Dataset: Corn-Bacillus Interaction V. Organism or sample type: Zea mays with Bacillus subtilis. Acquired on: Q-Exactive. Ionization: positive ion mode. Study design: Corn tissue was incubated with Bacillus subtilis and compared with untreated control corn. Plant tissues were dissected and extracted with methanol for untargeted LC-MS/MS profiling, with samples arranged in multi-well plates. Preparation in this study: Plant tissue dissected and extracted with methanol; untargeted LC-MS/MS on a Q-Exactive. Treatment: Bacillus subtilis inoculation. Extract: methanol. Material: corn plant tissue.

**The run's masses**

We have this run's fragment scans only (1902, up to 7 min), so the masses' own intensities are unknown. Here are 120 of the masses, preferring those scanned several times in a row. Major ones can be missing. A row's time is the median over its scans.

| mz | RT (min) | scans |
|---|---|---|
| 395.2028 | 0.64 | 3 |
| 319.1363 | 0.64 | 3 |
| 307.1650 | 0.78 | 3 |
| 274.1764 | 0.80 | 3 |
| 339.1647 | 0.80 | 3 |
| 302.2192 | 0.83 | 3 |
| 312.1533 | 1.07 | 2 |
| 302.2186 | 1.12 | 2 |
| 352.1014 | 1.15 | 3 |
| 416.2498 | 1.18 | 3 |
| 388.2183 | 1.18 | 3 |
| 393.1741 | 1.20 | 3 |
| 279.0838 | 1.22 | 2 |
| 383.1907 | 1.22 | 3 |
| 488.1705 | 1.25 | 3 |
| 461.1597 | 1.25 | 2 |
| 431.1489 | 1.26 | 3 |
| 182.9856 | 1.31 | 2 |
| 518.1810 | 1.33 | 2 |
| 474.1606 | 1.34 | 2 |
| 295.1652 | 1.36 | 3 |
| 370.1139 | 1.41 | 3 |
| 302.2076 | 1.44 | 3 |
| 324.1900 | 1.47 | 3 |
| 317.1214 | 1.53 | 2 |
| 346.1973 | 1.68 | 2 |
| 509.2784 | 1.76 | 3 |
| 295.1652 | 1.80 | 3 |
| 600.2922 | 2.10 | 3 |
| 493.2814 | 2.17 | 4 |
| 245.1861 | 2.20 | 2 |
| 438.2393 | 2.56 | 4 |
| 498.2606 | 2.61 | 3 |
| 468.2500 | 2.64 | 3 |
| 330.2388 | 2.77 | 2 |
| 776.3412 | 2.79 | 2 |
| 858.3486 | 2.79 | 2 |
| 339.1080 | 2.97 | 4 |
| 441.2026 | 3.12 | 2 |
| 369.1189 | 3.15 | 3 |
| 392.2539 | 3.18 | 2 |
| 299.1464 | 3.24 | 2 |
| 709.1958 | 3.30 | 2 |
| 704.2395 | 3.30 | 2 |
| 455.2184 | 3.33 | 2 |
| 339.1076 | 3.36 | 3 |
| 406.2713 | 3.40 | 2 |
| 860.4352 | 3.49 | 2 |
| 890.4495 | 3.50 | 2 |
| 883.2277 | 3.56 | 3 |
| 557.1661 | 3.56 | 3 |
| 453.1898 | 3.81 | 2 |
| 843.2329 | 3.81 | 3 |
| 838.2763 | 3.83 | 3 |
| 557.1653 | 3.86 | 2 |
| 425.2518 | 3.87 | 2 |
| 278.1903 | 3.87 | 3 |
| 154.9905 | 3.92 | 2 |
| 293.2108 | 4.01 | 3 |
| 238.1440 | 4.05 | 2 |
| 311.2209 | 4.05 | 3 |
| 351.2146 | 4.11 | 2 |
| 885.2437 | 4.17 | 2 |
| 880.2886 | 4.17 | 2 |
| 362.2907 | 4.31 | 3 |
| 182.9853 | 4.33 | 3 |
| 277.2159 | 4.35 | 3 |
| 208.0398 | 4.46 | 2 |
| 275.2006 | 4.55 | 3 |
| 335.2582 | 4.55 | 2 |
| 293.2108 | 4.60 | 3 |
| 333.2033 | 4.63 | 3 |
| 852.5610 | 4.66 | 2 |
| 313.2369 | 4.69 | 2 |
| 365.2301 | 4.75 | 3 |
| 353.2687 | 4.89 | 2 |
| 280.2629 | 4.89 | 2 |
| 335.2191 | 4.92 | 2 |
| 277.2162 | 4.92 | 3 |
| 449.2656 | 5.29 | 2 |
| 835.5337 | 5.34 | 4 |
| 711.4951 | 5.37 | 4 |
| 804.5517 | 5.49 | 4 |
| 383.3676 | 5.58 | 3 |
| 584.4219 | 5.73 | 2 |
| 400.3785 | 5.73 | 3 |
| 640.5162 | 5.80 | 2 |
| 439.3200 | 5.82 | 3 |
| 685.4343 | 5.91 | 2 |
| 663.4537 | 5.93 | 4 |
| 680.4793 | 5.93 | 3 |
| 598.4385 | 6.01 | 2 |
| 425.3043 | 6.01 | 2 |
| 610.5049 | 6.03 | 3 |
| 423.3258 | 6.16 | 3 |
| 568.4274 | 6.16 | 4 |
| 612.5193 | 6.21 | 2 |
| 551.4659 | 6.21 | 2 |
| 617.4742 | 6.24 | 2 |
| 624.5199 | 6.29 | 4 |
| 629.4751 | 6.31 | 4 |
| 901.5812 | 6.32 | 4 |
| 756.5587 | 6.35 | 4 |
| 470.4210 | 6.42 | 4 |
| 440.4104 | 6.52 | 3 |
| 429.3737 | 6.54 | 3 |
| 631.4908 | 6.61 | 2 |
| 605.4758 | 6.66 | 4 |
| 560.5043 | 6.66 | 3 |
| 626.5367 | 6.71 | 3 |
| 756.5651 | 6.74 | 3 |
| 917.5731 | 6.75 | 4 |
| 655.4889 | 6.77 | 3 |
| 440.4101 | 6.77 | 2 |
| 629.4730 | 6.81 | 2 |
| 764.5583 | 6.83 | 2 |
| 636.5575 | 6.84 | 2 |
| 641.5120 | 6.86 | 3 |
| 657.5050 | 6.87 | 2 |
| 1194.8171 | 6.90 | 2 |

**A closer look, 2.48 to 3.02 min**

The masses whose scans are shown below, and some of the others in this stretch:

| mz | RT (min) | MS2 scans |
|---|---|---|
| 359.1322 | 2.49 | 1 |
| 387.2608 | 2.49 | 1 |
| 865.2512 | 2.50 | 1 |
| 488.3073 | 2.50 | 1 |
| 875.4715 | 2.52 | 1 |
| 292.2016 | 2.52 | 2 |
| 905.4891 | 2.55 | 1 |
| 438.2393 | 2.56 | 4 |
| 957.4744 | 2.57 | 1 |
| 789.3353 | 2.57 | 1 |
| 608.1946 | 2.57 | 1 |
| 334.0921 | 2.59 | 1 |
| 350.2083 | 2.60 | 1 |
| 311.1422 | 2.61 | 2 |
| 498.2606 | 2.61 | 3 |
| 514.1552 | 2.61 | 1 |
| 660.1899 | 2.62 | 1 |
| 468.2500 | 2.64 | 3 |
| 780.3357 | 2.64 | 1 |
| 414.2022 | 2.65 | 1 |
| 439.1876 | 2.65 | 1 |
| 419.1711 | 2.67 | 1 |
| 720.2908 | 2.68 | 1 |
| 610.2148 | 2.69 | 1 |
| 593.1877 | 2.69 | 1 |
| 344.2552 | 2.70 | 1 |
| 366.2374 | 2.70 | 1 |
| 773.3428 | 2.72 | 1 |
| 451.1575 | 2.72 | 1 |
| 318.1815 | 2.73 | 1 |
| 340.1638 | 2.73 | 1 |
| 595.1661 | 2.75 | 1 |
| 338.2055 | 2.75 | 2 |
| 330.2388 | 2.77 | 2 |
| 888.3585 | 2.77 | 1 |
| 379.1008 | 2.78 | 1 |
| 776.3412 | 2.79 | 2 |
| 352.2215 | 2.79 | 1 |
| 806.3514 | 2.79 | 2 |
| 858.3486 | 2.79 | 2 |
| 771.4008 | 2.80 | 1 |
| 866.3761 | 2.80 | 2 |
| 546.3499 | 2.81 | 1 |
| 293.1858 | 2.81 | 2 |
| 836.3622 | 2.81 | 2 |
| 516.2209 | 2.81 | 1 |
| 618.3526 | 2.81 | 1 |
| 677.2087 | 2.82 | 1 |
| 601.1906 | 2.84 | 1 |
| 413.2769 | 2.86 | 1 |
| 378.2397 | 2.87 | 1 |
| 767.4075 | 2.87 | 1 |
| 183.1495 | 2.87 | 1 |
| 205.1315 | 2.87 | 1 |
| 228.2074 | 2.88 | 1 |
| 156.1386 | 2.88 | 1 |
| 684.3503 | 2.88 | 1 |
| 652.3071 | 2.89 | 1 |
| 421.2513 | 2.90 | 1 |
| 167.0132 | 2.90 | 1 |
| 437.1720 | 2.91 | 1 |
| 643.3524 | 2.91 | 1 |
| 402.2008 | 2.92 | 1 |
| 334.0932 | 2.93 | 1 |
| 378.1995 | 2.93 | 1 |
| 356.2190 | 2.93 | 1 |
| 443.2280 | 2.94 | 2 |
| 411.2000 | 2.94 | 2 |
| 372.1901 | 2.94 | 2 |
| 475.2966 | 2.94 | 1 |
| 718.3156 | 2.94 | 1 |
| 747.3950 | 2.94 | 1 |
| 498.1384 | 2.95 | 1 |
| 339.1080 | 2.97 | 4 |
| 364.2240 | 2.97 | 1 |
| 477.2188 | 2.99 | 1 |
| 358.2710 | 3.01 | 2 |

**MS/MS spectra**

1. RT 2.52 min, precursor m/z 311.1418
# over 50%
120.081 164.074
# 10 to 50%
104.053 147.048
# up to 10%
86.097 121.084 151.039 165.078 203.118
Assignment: Likely COC(=O)C(CCSC)NC(=O)C(N)Cc1ccccc1 or a close isomer (C15H22N2O3S, [M+H]+). Likely class: Carboxylic acids and derivatives.
Peak assignments:
  86.097 C5H12N+
  104.053 C4H10NS+
  120.081 C8H10N+
  147.048 C6H11O2S+
  151.039 C8H7O3+
  164.074 C6H14NO2S+
  203.118 C12H15N2O+

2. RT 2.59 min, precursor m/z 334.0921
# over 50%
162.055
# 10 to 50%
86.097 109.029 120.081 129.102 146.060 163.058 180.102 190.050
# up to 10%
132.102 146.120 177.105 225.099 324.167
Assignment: Ion formula probably C16H16NO7+.
Peak assignments:
  109.029 C6H5O2+
  120.081 C8H10N+
  146.060 C9H8NO+
  162.055 C9H8NO2+
  190.050 C10H8NO3+

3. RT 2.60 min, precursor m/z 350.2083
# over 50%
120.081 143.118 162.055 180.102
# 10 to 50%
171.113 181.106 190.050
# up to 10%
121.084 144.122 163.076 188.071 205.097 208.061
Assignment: Likely formula C18H27N3O4 ([M+H]+, ion C18H28N3O4+).
Possible structures for C18H27N3O4 [M+H]+ (probability):
  COC(=O)C(Cc1ccccc1)NC(=O)C(NC(=O)C(C)N)C(C)C (in silico): 0.14
  none of these: 0.86
Peak assignments:
  120.081 C8H10N+
  143.118 C7H15N2O+
  162.055 C9H8NO2+
  163.076 C10H11O2+
  171.113 C8H15N2O2+
  180.102 C10H14NO2+
  188.071 C11H10NO2+
  190.050 C10H8NO3+
  205.097 C11H13N2O2+
  208.061 C10H10NO4+

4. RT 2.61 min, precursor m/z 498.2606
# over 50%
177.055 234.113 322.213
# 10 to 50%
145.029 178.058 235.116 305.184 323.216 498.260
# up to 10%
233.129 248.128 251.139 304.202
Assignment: Neutral formula C27H35N3O6 ([M+H]+); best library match Di-feruloyl-spermidine, SMILES C(CCNC(=O)C=Cc1ccc(O)c(OC)c1)NCCCCNC(=O)C=Cc1ccc(O)c(OC)c1.
Peak assignments:
  145.029 C9H5O2+
  177.055 C10H9O3+ feruloyl acylium
  234.113 C13H16NO3+ (*CCCNC(=O)C=Cc1ccc(O)c(OC)c1)
  322.213 C17H28N3O3+
  498.260 precursor

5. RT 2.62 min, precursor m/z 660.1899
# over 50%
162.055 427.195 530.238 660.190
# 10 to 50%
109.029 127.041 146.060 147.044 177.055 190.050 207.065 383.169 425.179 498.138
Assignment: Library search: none. No confident formula. Neutral losses: C6H10O5 to 498.138. Small ions: 109.029 C6H5O2+.

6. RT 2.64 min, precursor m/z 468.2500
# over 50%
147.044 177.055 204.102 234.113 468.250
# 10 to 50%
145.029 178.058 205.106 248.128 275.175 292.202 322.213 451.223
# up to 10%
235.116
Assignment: The ion is C26H34N3O5+.
Peak assignments:
  145.029 C9H5O2+
  147.044 C9H7O2+
  177.055 C10H9O3+
  204.102 C12H14NO2+
  234.113 C13H16NO3+
  248.128 C14H18NO3+
  275.175 C16H23N2O2+
  292.202 C16H26N3O2+
  322.213 C17H28N3O3+
  451.223 C26H31N2O5+ (NH3 lost)
  468.250 precursor

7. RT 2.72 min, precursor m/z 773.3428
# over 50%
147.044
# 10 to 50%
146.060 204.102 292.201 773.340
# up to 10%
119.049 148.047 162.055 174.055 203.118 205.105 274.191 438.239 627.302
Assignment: [M+Na]+ of C38H50N6O10; a weak lead is CC(C)C(NC(=O)C1CCCN1C(=O)C(N)Cc1ccc(O)cc1)C(=O)NC(CCC(=O)O)C(=O)N1CCCC1C(=O)NC(Cc1ccccc1)C(=O)O or something close to it. Another ion of the same compound would help confirm this.
Peak assignments:
  119.049 C8H7O+
  146.060 C9H8NO+
  147.044 C9H7O2+
  162.055 C9H8NO2+
  174.055 C10H8NO2+
  203.118 C12H15N2O+
  204.102 C12H14NO2+
  274.191 C16H24N3O+
  773.340 precursor

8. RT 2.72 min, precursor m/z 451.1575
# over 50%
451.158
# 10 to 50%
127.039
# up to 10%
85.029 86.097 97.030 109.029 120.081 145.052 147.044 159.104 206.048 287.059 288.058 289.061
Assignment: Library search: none. No confident formula. Small ions: 127.039 C6H7O3+, 120.081 C8H10N+, 109.029 C6H5O2+, 86.097 C5H12N+, 85.029 C4H5O2+.

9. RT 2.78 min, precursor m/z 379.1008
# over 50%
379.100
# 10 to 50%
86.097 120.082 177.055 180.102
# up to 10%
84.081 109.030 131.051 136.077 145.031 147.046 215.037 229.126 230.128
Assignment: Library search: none. No confident formula. Small ions: 86.097 C5H12N+, 84.081 C5H10N+.

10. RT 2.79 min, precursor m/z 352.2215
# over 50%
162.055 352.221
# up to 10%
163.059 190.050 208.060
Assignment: Ion formula probably C20H31O5+. The selected precursor is its M+1 isotope peak.

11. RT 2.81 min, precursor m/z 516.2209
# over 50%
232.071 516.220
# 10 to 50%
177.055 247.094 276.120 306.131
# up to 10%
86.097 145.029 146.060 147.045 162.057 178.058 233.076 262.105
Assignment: [M+Na]+ of C25H35NO9, probably COc1cc(C(NCCO)C(CO)Oc2c(OC)cc(C=CCO)cc2OC)cc(OC)c1OC.
Possible structures for C25H35NO9 [M+Na]+ (probability):
  COc1cc(C(NCCO)C(CO)Oc2c(OC)cc(C=CCO)cc2OC)cc(OC)c1OC: 0.72
  none of these: 0.28
Peak assignments:
  86.097 C5H12N+
  145.029 C9H5O2+
  146.060 C9H8NO+
  147.045 C9H7O2+
  177.055 C10H9O3+
  232.071 C11H13NaO4+•
  247.094 C12H16NaO4+
  262.105 C12H17NNaO4+
  276.120 C13H19NNaO4+
  306.131 C14H21NNaO5+
  516.220 precursor

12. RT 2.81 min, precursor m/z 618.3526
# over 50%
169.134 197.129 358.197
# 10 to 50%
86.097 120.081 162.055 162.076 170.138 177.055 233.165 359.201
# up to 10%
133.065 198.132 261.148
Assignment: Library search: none. No confident formula. Small ions: 120.081 C8H10N+, 86.097 C5H12N+.

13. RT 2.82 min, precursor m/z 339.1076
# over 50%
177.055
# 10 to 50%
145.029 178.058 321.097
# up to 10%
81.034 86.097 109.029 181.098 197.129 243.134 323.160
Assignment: Ion formula probably C16H19O8+. This scan alone may not settle the call.
Peak assignments:
  81.034 C5H5O+
  109.029 C6H5O2+
  145.029 C9H5O2+
  177.055 C10H9O3+
  321.097 C16H17O7+ (H2O lost)

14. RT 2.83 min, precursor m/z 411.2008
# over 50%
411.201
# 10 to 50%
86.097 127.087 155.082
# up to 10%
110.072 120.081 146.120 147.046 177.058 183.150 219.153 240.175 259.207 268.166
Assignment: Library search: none. No confident formula. Small ions: 155.082 C7H11N2O2+, 120.081 C8H10N+, 86.097 C5H12N+.

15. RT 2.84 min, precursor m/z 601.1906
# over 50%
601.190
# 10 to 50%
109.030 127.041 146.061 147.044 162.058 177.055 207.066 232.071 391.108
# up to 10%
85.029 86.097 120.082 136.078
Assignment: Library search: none. No confident formula. Small ions: 86.097 C5H12N+, 85.029 C4H5O2+.

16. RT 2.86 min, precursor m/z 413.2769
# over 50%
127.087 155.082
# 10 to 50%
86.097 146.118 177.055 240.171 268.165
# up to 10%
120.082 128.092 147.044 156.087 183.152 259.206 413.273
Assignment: Ion formula probably C20H37N4O5+.
Peak assignments:
  86.097 C5H12N+
  127.087 C6H11N2O+
  146.118 C7H16NO2+
  147.044 C9H7O2+
  155.082 C7H11N2O2+
  177.055 C10H9O3+
  240.171 C12H22N3O2+
  259.206 C18H27O+
  268.165 C13H22N3O3+
  413.273 precursor

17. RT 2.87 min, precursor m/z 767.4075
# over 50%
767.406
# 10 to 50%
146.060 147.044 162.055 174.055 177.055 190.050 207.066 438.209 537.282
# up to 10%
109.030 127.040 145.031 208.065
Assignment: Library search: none. No confident formula.

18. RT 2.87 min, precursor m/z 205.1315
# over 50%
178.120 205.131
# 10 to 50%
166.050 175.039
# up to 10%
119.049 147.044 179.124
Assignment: Ion formula probably C10H18N2NaO+.
Peak assignments:
  178.120 C9H17NNaO+ (HCN lost)
  205.131 precursor

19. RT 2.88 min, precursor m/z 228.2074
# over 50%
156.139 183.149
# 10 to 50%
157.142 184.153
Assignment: Ion formula probably C12H26N3O+.
Peak assignments:
  156.139 C9H18NO+ (C3H8N2 lost)
  183.149 C10H19N2O+ (C2H7N lost)

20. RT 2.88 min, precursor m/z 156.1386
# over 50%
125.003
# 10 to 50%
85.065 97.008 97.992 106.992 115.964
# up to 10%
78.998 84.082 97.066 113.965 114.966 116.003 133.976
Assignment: Ion formula probably C9H18NO+. May be an in-source fragment. Some main peaks are unassigned, so the spectrum may be mixed.

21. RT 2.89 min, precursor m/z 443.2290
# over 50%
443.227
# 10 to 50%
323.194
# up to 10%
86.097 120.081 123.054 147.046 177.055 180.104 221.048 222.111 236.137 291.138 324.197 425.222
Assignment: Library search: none. No confident formula. Small ions: 120.081 C8H10N+, 86.097 C5H12N+.

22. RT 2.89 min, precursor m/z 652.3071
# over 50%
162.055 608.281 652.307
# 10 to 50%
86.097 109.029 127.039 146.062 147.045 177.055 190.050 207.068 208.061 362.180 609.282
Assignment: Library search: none. No confident formula. Small ions: 109.029 C6H5O2+, 86.097 C5H12N+.

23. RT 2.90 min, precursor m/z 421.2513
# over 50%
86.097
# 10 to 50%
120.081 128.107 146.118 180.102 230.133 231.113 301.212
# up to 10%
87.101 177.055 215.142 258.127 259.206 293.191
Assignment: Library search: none. No confident formula. Small ions: 120.081 C8H10N+, 86.097 C5H12N+.

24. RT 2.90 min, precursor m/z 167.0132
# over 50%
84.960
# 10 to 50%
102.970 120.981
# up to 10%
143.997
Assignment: Reads as inorganic or metal-containing ion.

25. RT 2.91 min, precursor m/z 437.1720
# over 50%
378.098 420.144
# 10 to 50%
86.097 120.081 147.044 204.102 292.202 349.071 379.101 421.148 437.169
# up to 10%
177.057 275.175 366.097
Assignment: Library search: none. Candidate ion formulas, none certain: C19H30N2NaO6S+, score 0.21; C22H27ClN4NaO2+, score 0.12. Neutral losses: NH3 to 420.144, C3H9N to 378.098. Small ions: 120.081 C8H10N+, 86.097 C5H12N+.

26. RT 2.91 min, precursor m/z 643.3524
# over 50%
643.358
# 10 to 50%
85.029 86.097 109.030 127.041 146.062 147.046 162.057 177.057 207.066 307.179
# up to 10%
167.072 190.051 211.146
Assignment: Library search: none. No confident formula. Small ions: 86.097 C5H12N+, 85.029 C4H5O2+.

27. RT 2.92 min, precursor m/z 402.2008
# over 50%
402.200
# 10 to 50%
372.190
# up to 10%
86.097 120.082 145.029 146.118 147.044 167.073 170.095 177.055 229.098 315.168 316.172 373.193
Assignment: Likely formula C19H29N3O5 ([M+Na]+, ion C19H29N3NaO5+). Another ion of the same compound would help confirm this.
Peak assignments:
  86.097 C5H12N+
  145.029 C9H5O2+
  146.118 C7H16NO2+
  147.044 C9H7O2+
  167.073 C12H9N+•
  170.095 C10H13NNa+
  177.055 C10H9O3+
  315.168 C16H24N2NaO3+ (C3H5NO2 lost)
  372.190 C18H27N3NaO4+ (CH2O lost)
  402.200 precursor

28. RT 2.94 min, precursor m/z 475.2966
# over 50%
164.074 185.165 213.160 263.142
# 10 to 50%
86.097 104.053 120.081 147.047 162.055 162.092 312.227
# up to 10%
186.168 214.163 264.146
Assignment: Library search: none. No confident formula. Small ions: 120.081 C8H10N+, 86.097 C5H12N+.

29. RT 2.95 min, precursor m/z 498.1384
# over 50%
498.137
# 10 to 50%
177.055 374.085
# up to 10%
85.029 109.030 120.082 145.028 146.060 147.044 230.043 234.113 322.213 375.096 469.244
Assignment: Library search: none. No confident formula. Small ions: 85.029 C4H5O2+.

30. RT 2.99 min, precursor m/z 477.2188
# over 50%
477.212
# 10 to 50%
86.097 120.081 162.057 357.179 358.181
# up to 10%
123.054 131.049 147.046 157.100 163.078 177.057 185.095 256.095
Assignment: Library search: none. No confident formula. Small ions: 120.081 C8H10N+, 86.097 C5H12N+.

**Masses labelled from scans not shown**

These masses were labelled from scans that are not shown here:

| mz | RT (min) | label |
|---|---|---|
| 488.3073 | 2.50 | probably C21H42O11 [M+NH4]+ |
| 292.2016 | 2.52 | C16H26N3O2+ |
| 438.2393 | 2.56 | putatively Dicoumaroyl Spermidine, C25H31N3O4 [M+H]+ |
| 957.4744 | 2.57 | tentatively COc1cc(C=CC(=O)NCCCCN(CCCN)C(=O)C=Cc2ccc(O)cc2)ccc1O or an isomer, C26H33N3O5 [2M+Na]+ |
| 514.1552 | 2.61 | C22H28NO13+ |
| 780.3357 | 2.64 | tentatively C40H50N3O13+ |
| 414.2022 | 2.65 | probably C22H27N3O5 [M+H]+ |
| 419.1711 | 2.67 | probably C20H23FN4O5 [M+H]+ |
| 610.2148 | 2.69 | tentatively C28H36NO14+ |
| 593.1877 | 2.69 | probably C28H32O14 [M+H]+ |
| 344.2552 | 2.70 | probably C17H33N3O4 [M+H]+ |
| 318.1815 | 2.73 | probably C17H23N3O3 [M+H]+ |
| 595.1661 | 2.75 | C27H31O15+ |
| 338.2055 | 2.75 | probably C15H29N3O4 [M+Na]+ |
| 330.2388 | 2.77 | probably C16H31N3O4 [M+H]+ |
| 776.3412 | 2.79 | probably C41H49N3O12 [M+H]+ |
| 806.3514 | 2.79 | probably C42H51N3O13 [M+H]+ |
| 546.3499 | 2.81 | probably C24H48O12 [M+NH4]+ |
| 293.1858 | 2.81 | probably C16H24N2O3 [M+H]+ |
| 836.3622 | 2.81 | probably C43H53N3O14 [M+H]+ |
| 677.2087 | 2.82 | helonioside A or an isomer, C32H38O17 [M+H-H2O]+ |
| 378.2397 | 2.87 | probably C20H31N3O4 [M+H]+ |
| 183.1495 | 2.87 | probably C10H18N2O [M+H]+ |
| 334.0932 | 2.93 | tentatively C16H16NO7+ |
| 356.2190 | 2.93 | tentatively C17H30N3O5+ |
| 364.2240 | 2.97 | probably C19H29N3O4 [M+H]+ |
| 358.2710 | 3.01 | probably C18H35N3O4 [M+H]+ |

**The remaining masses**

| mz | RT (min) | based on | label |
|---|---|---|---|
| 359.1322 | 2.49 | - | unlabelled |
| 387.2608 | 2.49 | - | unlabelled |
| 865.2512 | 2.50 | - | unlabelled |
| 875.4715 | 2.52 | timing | probably [2M+H]+ of the molecule that gives 438.2393 (putatively Dicoumaroyl Spermidine) |
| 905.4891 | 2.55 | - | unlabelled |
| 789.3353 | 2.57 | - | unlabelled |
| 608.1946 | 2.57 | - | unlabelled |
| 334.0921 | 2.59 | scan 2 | tentatively C16H16NO7+ |
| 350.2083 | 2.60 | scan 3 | probably C18H27N3O4 [M+H]+ |
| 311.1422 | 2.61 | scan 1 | likely COC(=O)C(CCSC)NC(=O)C(N)Cc1ccccc1 or an isomer, C15H22N2O3S [M+H]+ |
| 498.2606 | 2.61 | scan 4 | putatively Di-feruloyl-spermidine, C27H35N3O6 [M+H]+ |
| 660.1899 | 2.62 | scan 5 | unlabelled |
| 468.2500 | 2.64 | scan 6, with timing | probably [M+H]+ of the molecule that gives 957.4744 (C26H33N3O5) |
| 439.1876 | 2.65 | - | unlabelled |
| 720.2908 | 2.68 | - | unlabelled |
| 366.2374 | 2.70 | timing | probably [M+Na]+ of the molecule that gives 344.2552 (C17H33N3O4) |
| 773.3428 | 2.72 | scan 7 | tentatively CC(C)C(NC(=O)C1CCCN1C(=O)C(N)Cc1ccc(O)cc1)C(=O)NC(CCC(=O)O)C(=O)N1CCCC1C(=O)NC(Cc1ccccc1)C(=O)O or an isomer, C38H50N6O10 [M+Na]+ |
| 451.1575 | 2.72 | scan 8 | unlabelled |
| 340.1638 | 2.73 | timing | probably [M+Na]+ of the molecule that gives 318.1815 (C17H23N3O3) |
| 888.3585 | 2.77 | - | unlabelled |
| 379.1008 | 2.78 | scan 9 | unlabelled |
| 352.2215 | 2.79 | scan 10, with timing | probably [M+Na]+ of the molecule that gives 330.2388 (C16H31N3O4) |
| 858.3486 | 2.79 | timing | probably [M+Na]+ of the molecule that gives 836.3622 (C43H53N3O14) |
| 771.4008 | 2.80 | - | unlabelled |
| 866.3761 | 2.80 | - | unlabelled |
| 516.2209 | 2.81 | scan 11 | likely COc1cc(C(NCCO)C(CO)Oc2c(OC)cc(C=CCO)cc2OC)cc(OC)c1OC, C25H35NO9 [M+Na]+ |
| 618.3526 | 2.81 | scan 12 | unlabelled |
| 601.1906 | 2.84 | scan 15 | unlabelled |
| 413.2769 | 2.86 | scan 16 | tentatively C20H37N4O5+ |
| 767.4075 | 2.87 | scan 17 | unlabelled |
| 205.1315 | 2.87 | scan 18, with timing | probably [M+Na]+ of the molecule that gives 183.1495 (C10H18N2O) |
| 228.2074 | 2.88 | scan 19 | tentatively C12H26N3O+ |
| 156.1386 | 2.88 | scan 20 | tentatively C9H18NO+ (the spectrum may be mixed) |
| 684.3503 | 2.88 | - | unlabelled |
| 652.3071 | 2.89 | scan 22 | unlabelled |
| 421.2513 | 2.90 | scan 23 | unlabelled |
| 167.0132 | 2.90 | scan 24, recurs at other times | probably an inorganic or metal-containing ion (perhaps background, or a peak's tail) |
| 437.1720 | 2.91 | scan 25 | unlabelled |
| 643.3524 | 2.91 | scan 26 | unlabelled |
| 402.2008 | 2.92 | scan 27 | probably C19H29N3O5 [M+Na]+ |
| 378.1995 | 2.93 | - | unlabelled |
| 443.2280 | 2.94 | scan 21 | unlabelled |
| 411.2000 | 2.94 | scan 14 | unlabelled |
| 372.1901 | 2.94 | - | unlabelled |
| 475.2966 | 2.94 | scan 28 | unlabelled |
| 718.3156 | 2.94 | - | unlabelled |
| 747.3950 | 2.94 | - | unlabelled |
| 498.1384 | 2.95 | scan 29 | unlabelled |
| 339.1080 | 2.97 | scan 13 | tentatively C16H19O8+ |
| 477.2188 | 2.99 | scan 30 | unlabelled |

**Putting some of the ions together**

- At 2.56 min, 2 masses probably come from one molecule, putatively Dicoumaroyl Spermidine (C25H31N3O4): 438.2393 [M+H]+ and 875.4715 [2M+H]+.
- At 2.57 min, 2 masses probably come from one molecule, tentatively COc1cc(C=CC(=O)NCCCCN(CCCN)C(=O)C=Cc2ccc(O)cc2)ccc1O or an isomer (C26H33N3O5): 957.4744 [2M+Na]+ and 468.2500 [M+H]+.
- At 2.70 min, 2 masses probably come from one molecule, C17H33N3O4: 344.2552 [M+H]+ and 366.2374 [M+Na]+.
- At 2.73 min, 2 masses probably come from one molecule, C17H23N3O3: 318.1815 [M+H]+ and 340.1638 [M+Na]+.
- At 2.77 min, 2 masses probably come from one molecule, C16H31N3O4: 330.2388 [M+H]+ and 352.2215 [M+Na]+.
- At 2.81 min, 2 masses probably come from one molecule, C43H53N3O14: 836.3622 [M+H]+ and 858.3486 [M+Na]+.
- At 2.87 min, 2 masses probably come from one molecule, C10H18N2O: 183.1495 [M+H]+ and 205.1315 [M+Na]+.